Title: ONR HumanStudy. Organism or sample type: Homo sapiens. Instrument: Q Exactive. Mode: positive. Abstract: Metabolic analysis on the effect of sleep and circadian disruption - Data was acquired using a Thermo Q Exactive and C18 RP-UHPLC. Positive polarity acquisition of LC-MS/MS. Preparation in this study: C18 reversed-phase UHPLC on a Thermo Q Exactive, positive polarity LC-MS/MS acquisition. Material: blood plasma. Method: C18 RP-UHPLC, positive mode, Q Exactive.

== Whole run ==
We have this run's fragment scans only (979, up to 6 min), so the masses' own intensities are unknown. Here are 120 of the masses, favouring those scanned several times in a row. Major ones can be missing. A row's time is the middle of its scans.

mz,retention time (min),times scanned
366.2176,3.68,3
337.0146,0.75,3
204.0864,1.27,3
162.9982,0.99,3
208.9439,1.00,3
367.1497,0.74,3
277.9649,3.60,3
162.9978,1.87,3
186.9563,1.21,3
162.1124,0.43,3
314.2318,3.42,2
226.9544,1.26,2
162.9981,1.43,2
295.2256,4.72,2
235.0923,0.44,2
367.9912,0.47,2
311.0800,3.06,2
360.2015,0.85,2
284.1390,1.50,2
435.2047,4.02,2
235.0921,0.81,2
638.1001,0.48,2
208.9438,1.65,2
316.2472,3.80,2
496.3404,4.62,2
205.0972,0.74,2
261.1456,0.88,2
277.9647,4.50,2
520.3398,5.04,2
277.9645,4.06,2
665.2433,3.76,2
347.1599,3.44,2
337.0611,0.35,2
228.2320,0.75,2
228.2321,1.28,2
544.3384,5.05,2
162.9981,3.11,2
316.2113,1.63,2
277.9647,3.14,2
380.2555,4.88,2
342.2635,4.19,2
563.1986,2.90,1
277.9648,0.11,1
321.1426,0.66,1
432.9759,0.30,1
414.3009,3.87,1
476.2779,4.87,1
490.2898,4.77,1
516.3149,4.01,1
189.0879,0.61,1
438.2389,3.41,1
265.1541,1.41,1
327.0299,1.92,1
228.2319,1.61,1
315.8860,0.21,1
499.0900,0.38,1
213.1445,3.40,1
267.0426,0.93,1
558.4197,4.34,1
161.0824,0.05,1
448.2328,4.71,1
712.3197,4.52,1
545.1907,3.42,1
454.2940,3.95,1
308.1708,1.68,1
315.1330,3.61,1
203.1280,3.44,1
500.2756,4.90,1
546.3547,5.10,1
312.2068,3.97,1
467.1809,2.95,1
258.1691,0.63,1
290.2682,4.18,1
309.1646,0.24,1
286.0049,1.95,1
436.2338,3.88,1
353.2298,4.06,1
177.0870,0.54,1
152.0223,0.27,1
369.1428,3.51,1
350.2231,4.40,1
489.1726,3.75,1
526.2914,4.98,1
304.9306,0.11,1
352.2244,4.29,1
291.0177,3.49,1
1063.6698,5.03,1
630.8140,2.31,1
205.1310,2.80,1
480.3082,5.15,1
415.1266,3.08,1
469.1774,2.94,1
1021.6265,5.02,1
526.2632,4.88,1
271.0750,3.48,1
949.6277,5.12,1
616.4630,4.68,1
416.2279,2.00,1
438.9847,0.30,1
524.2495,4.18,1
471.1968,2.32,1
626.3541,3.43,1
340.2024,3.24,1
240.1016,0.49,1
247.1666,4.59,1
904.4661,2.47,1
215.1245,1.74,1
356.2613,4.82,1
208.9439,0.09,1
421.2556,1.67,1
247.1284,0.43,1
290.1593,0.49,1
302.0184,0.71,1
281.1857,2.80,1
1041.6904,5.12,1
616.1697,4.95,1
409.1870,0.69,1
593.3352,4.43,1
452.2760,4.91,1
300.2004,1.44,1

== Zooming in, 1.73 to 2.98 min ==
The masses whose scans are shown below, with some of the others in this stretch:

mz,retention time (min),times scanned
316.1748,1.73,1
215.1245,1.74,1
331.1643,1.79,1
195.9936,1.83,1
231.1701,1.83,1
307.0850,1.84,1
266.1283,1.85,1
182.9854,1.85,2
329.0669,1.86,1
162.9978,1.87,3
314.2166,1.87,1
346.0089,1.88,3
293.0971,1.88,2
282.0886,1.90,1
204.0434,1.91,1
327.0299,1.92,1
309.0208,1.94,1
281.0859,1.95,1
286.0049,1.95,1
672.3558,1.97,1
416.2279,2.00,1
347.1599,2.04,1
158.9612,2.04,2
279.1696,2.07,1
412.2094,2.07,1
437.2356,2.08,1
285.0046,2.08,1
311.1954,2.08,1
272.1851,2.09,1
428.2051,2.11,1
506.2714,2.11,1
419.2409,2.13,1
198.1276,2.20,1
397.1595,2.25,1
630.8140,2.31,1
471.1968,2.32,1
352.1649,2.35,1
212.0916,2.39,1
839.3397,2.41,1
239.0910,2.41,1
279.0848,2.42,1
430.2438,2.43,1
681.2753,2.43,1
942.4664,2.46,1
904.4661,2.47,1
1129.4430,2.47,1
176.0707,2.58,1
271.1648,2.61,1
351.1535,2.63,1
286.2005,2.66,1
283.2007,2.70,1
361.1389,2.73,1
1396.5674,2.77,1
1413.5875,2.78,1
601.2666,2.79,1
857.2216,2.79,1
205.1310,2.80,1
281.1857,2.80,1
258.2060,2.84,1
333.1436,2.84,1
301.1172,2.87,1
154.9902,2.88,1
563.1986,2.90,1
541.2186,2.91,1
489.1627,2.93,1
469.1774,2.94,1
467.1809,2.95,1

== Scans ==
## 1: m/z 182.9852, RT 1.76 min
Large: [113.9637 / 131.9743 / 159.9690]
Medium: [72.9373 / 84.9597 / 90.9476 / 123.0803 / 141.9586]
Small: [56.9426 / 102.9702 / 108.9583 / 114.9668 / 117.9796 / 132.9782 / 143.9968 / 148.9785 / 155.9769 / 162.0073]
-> Reads as inorganic or metal-containing ion.

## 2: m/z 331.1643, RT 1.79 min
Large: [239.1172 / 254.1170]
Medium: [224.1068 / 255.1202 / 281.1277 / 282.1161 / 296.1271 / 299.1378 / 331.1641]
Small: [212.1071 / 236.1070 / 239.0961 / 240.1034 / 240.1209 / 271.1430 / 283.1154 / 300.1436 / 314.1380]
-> Likely formula C18H22N2O4 ([M+H]+, ion C18H23N2O4+).
Peak assignments:
  224.1068: C15H14NO+ (loss of C3H9NO3)
  239.1172: C15H15N2O+ (loss of C3H8O3)
  254.1170: C16H16NO2+ (loss of C2H7NO2)
  281.1277: C17H17N2O2+
  296.1271: C18H18NO3+ (loss of H2O + NH3)
  299.1378: C17H19N2O3+ (loss of CH4O)
  314.1380: C18H20NO4+ (loss of NH3)
  331.1641: precursor

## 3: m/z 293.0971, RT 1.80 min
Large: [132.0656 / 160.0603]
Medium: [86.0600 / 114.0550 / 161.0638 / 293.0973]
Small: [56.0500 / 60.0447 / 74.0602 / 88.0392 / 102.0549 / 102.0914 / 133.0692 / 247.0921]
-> C10H16N2O8, seen as [M+H]+. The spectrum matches EDTA, O=C(O)CN(CCN(CC(=O)O)CC(=O)O)CC(=O)O (MSI level 2).
Peak assignments:
  56.0500: C3H6N+
  60.0447: C2H6NO+
  74.0602: C3H8NO+
  86.0600: C4H8NO+
  88.0392: C3H6NO2+
  102.0549: C4H8NO2+ (loss of C6H9NO6)
  114.0550: C5H8NO2+ (loss of C5H9NO6)
  132.0656: C5H10NO3+ (loss of C5H7NO5)
  160.0603: C6H10NO4+ (*CCN(CC(=O)O)CC(=O)O)
  247.0921: C9H15N2O6+ (loss of CH2O2)
  293.0973: precursor

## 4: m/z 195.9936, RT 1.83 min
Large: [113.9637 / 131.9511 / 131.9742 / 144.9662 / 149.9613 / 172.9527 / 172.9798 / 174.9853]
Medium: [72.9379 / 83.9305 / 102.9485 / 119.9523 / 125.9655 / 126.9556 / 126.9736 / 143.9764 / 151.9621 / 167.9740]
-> Reads as inorganic or metal-containing ion.

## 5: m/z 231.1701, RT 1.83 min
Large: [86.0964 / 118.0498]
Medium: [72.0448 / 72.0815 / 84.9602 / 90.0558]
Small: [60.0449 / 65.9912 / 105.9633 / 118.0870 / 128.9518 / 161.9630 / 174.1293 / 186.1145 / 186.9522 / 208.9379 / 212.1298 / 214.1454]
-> Likely formula C11H22N2O3 ([M+H]+, ion C11H23N2O3+).
Peak assignments:
  72.0448: C3H6NO+ (loss of C8H17NO2)
  72.0815: C4H10N+ (loss of C7H13NO3)
  86.0964: C5H12N+ (loss of C6H11NO3)
  90.0558: C3H8NO2+ (loss of C8H15NO)
  118.0498: C4H8NO3+ (loss of C7H15N)

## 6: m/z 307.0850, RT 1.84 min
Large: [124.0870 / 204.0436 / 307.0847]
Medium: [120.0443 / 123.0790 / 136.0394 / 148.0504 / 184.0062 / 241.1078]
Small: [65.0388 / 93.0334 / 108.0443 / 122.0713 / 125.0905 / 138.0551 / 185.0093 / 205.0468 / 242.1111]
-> Likely Cc1cc(C)nc(NS(=O)(=O)c2ccc(NC=O)cc2)n1 (C13H14N4O3S, [M+H]+). Likely class: Benzene and substituted derivatives.
Peak assignments:
  65.0388: C5H5+
  93.0334: C6H5O+
  108.0443: C6H6NO+ (loss of C7H9N3O2S)
  120.0443: C7H6NO+ (*c1ccc(NC=O)cc1)
  122.0713: C6H8N3+ (*Nc1nc(C)cc(C)n1)
  123.0790: C6H9N3+•
  124.0870: C6H10N3+ (*Nc1nc(C)cc(C)n1)
  136.0394: C7H6NO2+ (loss of C6H9N3OS)
  138.0551: C7H8NO2+ (loss of C6H7N3OS)
  148.0504: C7H6N3O+ (loss of C6H9NO2S)
  184.0062: C7H6NO3S+ (*S(=O)(=O)c1ccc(NC=O)cc1)
  204.0436: C6H10N3O3S+ (loss of C7H5N)
  241.1078: C13H13N4O+ (loss of H2O2S)
  307.0847: precursor
Candidates for C13H14N4O3S [M+H]+, with the chance of each:
  Cc1cc(C)nc(NS(=O)(=O)c2ccc(NC=O)cc2)n1: 0.73
  not listed: 0.27

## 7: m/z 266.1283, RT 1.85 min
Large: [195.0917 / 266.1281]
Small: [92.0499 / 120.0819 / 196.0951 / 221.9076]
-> Likely formula C16H15N3O ([M+H]+, ion C16H16N3O+).
Peak assignments:
  195.0917: C13H11N2+ (loss of C3H5NO)
  266.1281: precursor

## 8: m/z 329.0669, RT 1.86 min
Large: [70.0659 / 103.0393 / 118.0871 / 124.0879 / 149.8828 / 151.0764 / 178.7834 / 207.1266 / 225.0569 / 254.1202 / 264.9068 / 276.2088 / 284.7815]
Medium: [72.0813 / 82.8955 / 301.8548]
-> Appears at about the same time as scan 6, and the two masses fit one molecule, C13H14N4O3S, as [M+H]+ there and [M+Na]+ here. From this scan alone: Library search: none. No formula scored well. Low-mass fragments fit 118.0871 C5H12NO2+, 103.0393 C4H7O3+, 72.0813 C4H10N+, 70.0659 C4H8N+.

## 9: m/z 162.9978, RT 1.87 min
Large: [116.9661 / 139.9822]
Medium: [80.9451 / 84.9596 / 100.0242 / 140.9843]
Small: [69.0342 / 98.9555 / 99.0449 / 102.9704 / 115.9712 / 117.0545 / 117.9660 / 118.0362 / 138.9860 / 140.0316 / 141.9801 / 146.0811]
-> Reads as inorganic or metal-containing ion.

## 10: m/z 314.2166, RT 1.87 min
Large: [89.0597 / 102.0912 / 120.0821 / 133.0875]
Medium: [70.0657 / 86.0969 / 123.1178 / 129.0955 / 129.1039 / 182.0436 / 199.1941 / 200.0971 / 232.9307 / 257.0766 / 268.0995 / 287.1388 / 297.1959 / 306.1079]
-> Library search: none. No formula scored well. Low-mass fragments fit 123.1178 C9H15+, 89.0597 C4H9O2+, 86.0969 C5H12N+, 70.0657 C4H8N+.

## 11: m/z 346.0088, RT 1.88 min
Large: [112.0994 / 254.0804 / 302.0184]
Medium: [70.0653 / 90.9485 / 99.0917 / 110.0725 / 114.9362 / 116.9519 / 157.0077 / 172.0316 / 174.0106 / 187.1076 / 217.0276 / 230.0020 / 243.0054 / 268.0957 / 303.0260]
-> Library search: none. No formula scored well. Neutral losses: CO2 to 302.0184. Low-mass fragments fit 99.0917 C5H11N2+, 70.0653 C4H8N+.

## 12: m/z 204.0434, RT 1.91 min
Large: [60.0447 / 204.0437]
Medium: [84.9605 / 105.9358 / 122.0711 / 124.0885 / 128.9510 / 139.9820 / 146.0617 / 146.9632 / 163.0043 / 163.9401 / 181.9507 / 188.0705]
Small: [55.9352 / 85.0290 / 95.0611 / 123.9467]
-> Best ion formula, uncertain: C6H10N3O3S+. This spectrum alone may not be enough to confirm it.

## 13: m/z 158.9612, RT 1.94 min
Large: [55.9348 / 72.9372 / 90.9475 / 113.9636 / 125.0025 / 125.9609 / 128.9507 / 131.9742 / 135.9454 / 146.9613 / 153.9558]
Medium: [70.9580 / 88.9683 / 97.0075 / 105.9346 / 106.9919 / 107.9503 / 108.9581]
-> Reads as inorganic or metal-containing ion.

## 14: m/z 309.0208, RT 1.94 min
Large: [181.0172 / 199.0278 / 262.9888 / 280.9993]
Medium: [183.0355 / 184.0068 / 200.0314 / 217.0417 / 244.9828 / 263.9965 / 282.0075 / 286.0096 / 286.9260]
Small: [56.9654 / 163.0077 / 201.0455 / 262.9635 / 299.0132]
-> Probably not a sample metabolite as such: calcium adduct ion, CaC11H13N2O4S+.

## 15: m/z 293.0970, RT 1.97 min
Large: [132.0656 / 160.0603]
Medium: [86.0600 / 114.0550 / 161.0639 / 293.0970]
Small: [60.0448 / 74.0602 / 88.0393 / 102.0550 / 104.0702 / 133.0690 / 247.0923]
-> Neutral formula C10H16N2O8 ([M+H]+); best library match EDTA, SMILES O=C(O)CN(CCN(CC(=O)O)CC(=O)O)CC(=O)O.
Peak assignments:
  60.0448: C2H6NO+
  74.0602: C3H8NO+
  86.0600: C4H8NO+
  88.0393: C3H6NO2+
  102.0550: C4H8NO2+ (loss of C6H9NO6)
  104.0702: C4H10NO2+ (loss of C6H7NO6)
  114.0550: C5H8NO2+ (loss of C5H9NO6)
  132.0656: C5H10NO3+ (loss of C5H7NO5)
  160.0603: C6H10NO4+ (*CCN(CC(=O)O)CC(=O)O)
  247.0923: C9H15N2O6+ (loss of CH2O2)
  293.0970: precursor

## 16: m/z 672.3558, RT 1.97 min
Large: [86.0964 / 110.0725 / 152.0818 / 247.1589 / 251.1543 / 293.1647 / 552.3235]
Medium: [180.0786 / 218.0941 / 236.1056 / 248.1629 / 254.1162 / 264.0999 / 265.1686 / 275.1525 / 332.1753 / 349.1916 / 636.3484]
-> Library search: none. No formula scored well. Low-mass fragments fit 86.0964 C5H12N+.

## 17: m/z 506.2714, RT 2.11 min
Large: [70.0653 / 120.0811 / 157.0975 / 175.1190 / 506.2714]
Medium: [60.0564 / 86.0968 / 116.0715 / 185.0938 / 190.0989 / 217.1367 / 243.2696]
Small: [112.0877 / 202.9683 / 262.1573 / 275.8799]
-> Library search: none. No formula scored well. Low-mass fragments fit 120.0811 C8H10N+, 116.0715 C5H10NO2+, 86.0968 C5H12N+, 70.0653 C4H8N+.

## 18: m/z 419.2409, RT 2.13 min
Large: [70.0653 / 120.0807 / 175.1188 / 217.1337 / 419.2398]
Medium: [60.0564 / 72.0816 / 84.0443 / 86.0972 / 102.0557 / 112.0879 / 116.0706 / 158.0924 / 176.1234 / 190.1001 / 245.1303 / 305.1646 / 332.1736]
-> [M+H]+ of C20H30N6O4; probably prolylphenylalanylarginine, NC(N)=NCCCC(NC(=O)C(Cc1ccccc1)NC(=O)C1CCCN1)C(=O)O or a near isomer.
Peak assignments:
  70.0653: C4H8N+
  72.0816: C4H10N+
  84.0443: C4H6NO+
  86.0972: C5H12N+
  102.0557: C4H8NO2+
  116.0706: C5H10NO2+
  120.0807: C8H10N+
  158.0924: C6H12N3O2+
  175.1188: C6H15N4O2+
  217.1337: C13H17N2O+
  305.1646: C18H19N5+•
  419.2398: precursor

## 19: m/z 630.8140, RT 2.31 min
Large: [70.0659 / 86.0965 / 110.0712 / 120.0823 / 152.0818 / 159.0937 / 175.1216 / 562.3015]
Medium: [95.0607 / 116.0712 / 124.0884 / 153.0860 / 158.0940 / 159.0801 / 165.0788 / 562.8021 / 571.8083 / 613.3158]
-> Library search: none. No formula scored well. Low-mass fragments fit 116.0712 C5H10NO2+, 95.0607 C5H7N2+, 86.0965 C5H12N+, 70.0659 C4H8N+.

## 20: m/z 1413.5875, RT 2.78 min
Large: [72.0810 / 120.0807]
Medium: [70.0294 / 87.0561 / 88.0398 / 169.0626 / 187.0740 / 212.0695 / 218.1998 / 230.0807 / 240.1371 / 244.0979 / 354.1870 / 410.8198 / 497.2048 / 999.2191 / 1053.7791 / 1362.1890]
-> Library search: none. No formula scored well. Low-mass fragments fit 120.0807 C8H10N+, 88.0398 C3H6NO2+, 87.0561 C3H7N2O+, 72.0810 C4H10N+, 70.0294 C3H4NO+.

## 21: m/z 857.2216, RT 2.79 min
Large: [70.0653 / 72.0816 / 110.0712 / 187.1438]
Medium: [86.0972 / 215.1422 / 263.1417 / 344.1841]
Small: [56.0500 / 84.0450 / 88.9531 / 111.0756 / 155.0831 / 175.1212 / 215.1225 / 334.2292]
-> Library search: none. No formula scored well. Low-mass fragments fit 86.0972 C5H12N+, 72.0816 C4H10N+, 70.0653 C4H8N+.

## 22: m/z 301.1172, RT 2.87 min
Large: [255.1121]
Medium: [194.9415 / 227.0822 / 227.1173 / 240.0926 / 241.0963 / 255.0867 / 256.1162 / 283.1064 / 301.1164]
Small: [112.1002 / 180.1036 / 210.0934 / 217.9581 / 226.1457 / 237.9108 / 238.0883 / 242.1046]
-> Likely formula C16H16N2O4 ([M+H]+, ion C16H17N2O4+).
Peak assignments:
  227.0822: C13H11N2O2+ (loss of C3H6O2)
  227.1173: C14H15N2O+ (loss of C2H2O3)
  241.0963: C14H13N2O2+ (loss of C2H4O2)
  255.1121: C15H15N2O2+ (loss of CH2O2)
  283.1064: C16H15N2O3+ (loss of H2O)
  301.1164: precursor

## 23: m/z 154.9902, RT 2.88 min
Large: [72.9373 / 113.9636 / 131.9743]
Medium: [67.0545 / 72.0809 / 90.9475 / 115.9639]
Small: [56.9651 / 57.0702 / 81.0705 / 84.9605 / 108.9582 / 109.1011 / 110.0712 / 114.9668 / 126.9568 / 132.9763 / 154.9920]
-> Reads as inorganic or metal-containing ion.

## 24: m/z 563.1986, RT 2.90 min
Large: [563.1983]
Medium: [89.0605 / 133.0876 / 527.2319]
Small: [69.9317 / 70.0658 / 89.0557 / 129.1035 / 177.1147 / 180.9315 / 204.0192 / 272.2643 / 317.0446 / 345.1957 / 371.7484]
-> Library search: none. No formula scored well. Low-mass fragments fit 89.0605 C4H9O2+, 70.0658 C4H8N+.

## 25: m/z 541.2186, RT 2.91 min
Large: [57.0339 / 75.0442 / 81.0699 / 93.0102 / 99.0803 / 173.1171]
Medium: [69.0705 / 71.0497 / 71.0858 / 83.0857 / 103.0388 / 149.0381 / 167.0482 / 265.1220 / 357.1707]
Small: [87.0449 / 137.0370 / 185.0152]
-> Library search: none. Formula candidates: C26H38O10P+, score 0.11. Low-mass fragments fit 103.0388 C4H7O3+, 83.0857 C6H11+, 81.0699 C6H9+, 75.0442 C3H7O2+, 71.0858 C5H11+, 71.0497 C4H7O+, 69.0705 C5H9+, 57.0339 C3H5O+.

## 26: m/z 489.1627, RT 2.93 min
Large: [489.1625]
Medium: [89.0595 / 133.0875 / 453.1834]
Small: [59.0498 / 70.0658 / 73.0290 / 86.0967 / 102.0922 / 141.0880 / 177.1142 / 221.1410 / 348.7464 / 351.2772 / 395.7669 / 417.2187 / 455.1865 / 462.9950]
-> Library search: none. No formula scored well. Low-mass fragments fit 102.0922 C5H12NO+, 89.0595 C4H9O2+, 86.0967 C5H12N+, 73.0290 C3H5O2+, 70.0658 C4H8N+, 59.0498 C3H7O+.

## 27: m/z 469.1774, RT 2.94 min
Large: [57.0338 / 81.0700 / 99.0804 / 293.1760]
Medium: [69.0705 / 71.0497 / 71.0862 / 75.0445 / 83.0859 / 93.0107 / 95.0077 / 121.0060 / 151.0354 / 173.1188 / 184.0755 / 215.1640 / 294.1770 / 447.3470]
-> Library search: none. No formula scored well. Low-mass fragments fit 83.0859 C6H11+, 81.0700 C6H9+, 75.0445 C3H7O2+, 71.0862 C5H11+, 71.0497 C4H7O+, 69.0705 C5H9+, 57.0338 C3H5O+.

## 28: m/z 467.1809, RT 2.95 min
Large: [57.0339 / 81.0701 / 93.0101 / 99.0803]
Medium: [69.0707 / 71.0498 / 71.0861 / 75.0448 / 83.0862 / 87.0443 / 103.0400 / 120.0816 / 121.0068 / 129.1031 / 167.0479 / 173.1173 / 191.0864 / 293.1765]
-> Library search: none. No formula scored well. Low-mass fragments fit 129.1031 C6H13N2O+, 120.0816 C8H10N+, 87.0443 C4H7O2+, 83.0862 C6H11+, 81.0701 C6H9+, 75.0448 C3H7O2+, 71.0861 C5H11+, 71.0498 C4H7O+, 69.0707 C5H9+, 57.0339 C3H5O+.

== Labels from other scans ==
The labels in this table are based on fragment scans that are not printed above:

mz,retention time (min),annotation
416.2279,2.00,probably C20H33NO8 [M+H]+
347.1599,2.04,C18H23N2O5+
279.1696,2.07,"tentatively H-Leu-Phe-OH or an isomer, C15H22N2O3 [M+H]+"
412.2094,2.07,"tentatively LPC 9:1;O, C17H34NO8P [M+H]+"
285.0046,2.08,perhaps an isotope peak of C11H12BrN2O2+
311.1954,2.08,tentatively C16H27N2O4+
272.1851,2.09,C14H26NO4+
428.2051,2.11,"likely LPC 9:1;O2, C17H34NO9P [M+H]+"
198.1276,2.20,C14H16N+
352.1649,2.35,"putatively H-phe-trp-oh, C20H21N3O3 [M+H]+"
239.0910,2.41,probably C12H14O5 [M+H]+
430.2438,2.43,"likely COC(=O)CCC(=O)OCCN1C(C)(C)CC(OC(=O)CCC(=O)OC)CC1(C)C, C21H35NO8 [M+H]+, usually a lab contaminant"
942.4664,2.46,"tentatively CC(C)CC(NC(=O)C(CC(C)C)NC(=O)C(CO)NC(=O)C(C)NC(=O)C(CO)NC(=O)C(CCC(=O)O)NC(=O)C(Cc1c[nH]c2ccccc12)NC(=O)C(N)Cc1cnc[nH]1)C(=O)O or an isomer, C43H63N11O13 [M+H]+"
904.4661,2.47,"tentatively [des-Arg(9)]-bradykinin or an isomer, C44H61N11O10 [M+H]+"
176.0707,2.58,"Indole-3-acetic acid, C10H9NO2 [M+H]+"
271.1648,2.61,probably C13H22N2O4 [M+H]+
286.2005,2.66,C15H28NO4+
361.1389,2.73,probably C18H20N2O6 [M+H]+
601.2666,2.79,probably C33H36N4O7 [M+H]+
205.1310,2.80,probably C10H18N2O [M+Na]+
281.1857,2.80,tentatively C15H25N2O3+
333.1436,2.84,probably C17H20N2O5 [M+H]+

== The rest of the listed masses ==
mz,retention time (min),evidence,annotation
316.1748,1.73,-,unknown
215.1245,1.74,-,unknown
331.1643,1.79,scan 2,probably C18H22N2O4 [M+H]+
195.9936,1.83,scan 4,probably an inorganic or metal-containing ion
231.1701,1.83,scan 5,probably C11H22N2O3 [M+H]+
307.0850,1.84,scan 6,"likely Cc1cc(C)nc(NS(=O)(=O)c2ccc(NC=O)cc2)n1, C13H14N4O3S [M+H]+"
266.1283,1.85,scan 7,probably C16H15N3O [M+H]+
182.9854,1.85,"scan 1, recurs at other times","probably an inorganic or metal-containing ion (perhaps background, or a peak's tail)"
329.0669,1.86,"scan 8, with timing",probably [M+Na]+ of the molecule that gives 307.0850 (likely Cc1cc(C)nc(NS(=O)(=O)c2ccc(NC=O)cc2)n1)
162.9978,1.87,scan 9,probably an inorganic or metal-containing ion
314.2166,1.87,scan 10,unknown
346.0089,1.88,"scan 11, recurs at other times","unknown (perhaps background, or a peak's tail)"
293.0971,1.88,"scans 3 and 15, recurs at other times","putatively EDTA, C10H16N2O8 [M+H]+, usually a lab contaminant (perhaps background, or a peak's tail)"
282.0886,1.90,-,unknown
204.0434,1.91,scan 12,tentatively C6H10N3O3S+
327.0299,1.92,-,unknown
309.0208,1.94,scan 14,probably a calcium adduct ion
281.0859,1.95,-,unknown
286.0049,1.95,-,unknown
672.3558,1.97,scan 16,unknown
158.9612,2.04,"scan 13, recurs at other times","probably an inorganic or metal-containing ion (perhaps background, or a peak's tail)"
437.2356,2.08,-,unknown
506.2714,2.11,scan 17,unknown
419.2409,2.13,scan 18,"likely prolylphenylalanylarginine or an isomer, C20H30N6O4 [M+H]+"
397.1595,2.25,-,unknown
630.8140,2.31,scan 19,unknown
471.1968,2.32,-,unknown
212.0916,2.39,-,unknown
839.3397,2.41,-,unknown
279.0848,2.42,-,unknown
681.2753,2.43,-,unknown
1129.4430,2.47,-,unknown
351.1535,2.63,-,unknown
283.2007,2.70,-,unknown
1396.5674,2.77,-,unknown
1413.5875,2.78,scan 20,unknown
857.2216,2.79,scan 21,unknown
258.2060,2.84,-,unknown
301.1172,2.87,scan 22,probably C16H16N2O4 [M+H]+
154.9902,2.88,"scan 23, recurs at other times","probably an inorganic or metal-containing ion (perhaps background, or a peak's tail)"
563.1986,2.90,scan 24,unknown
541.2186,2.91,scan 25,unknown
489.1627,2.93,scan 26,unknown
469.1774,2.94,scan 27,unknown
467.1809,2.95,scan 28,unknown

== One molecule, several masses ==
- At 1.84 min, 2 masses probably come from one molecule, likely Cc1cc(C)nc(NS(=O)(=O)c2ccc(NC=O)cc2)n1 (C13H14N4O3S): 307.0850 [M+H]+ and 329.0669 [M+Na]+.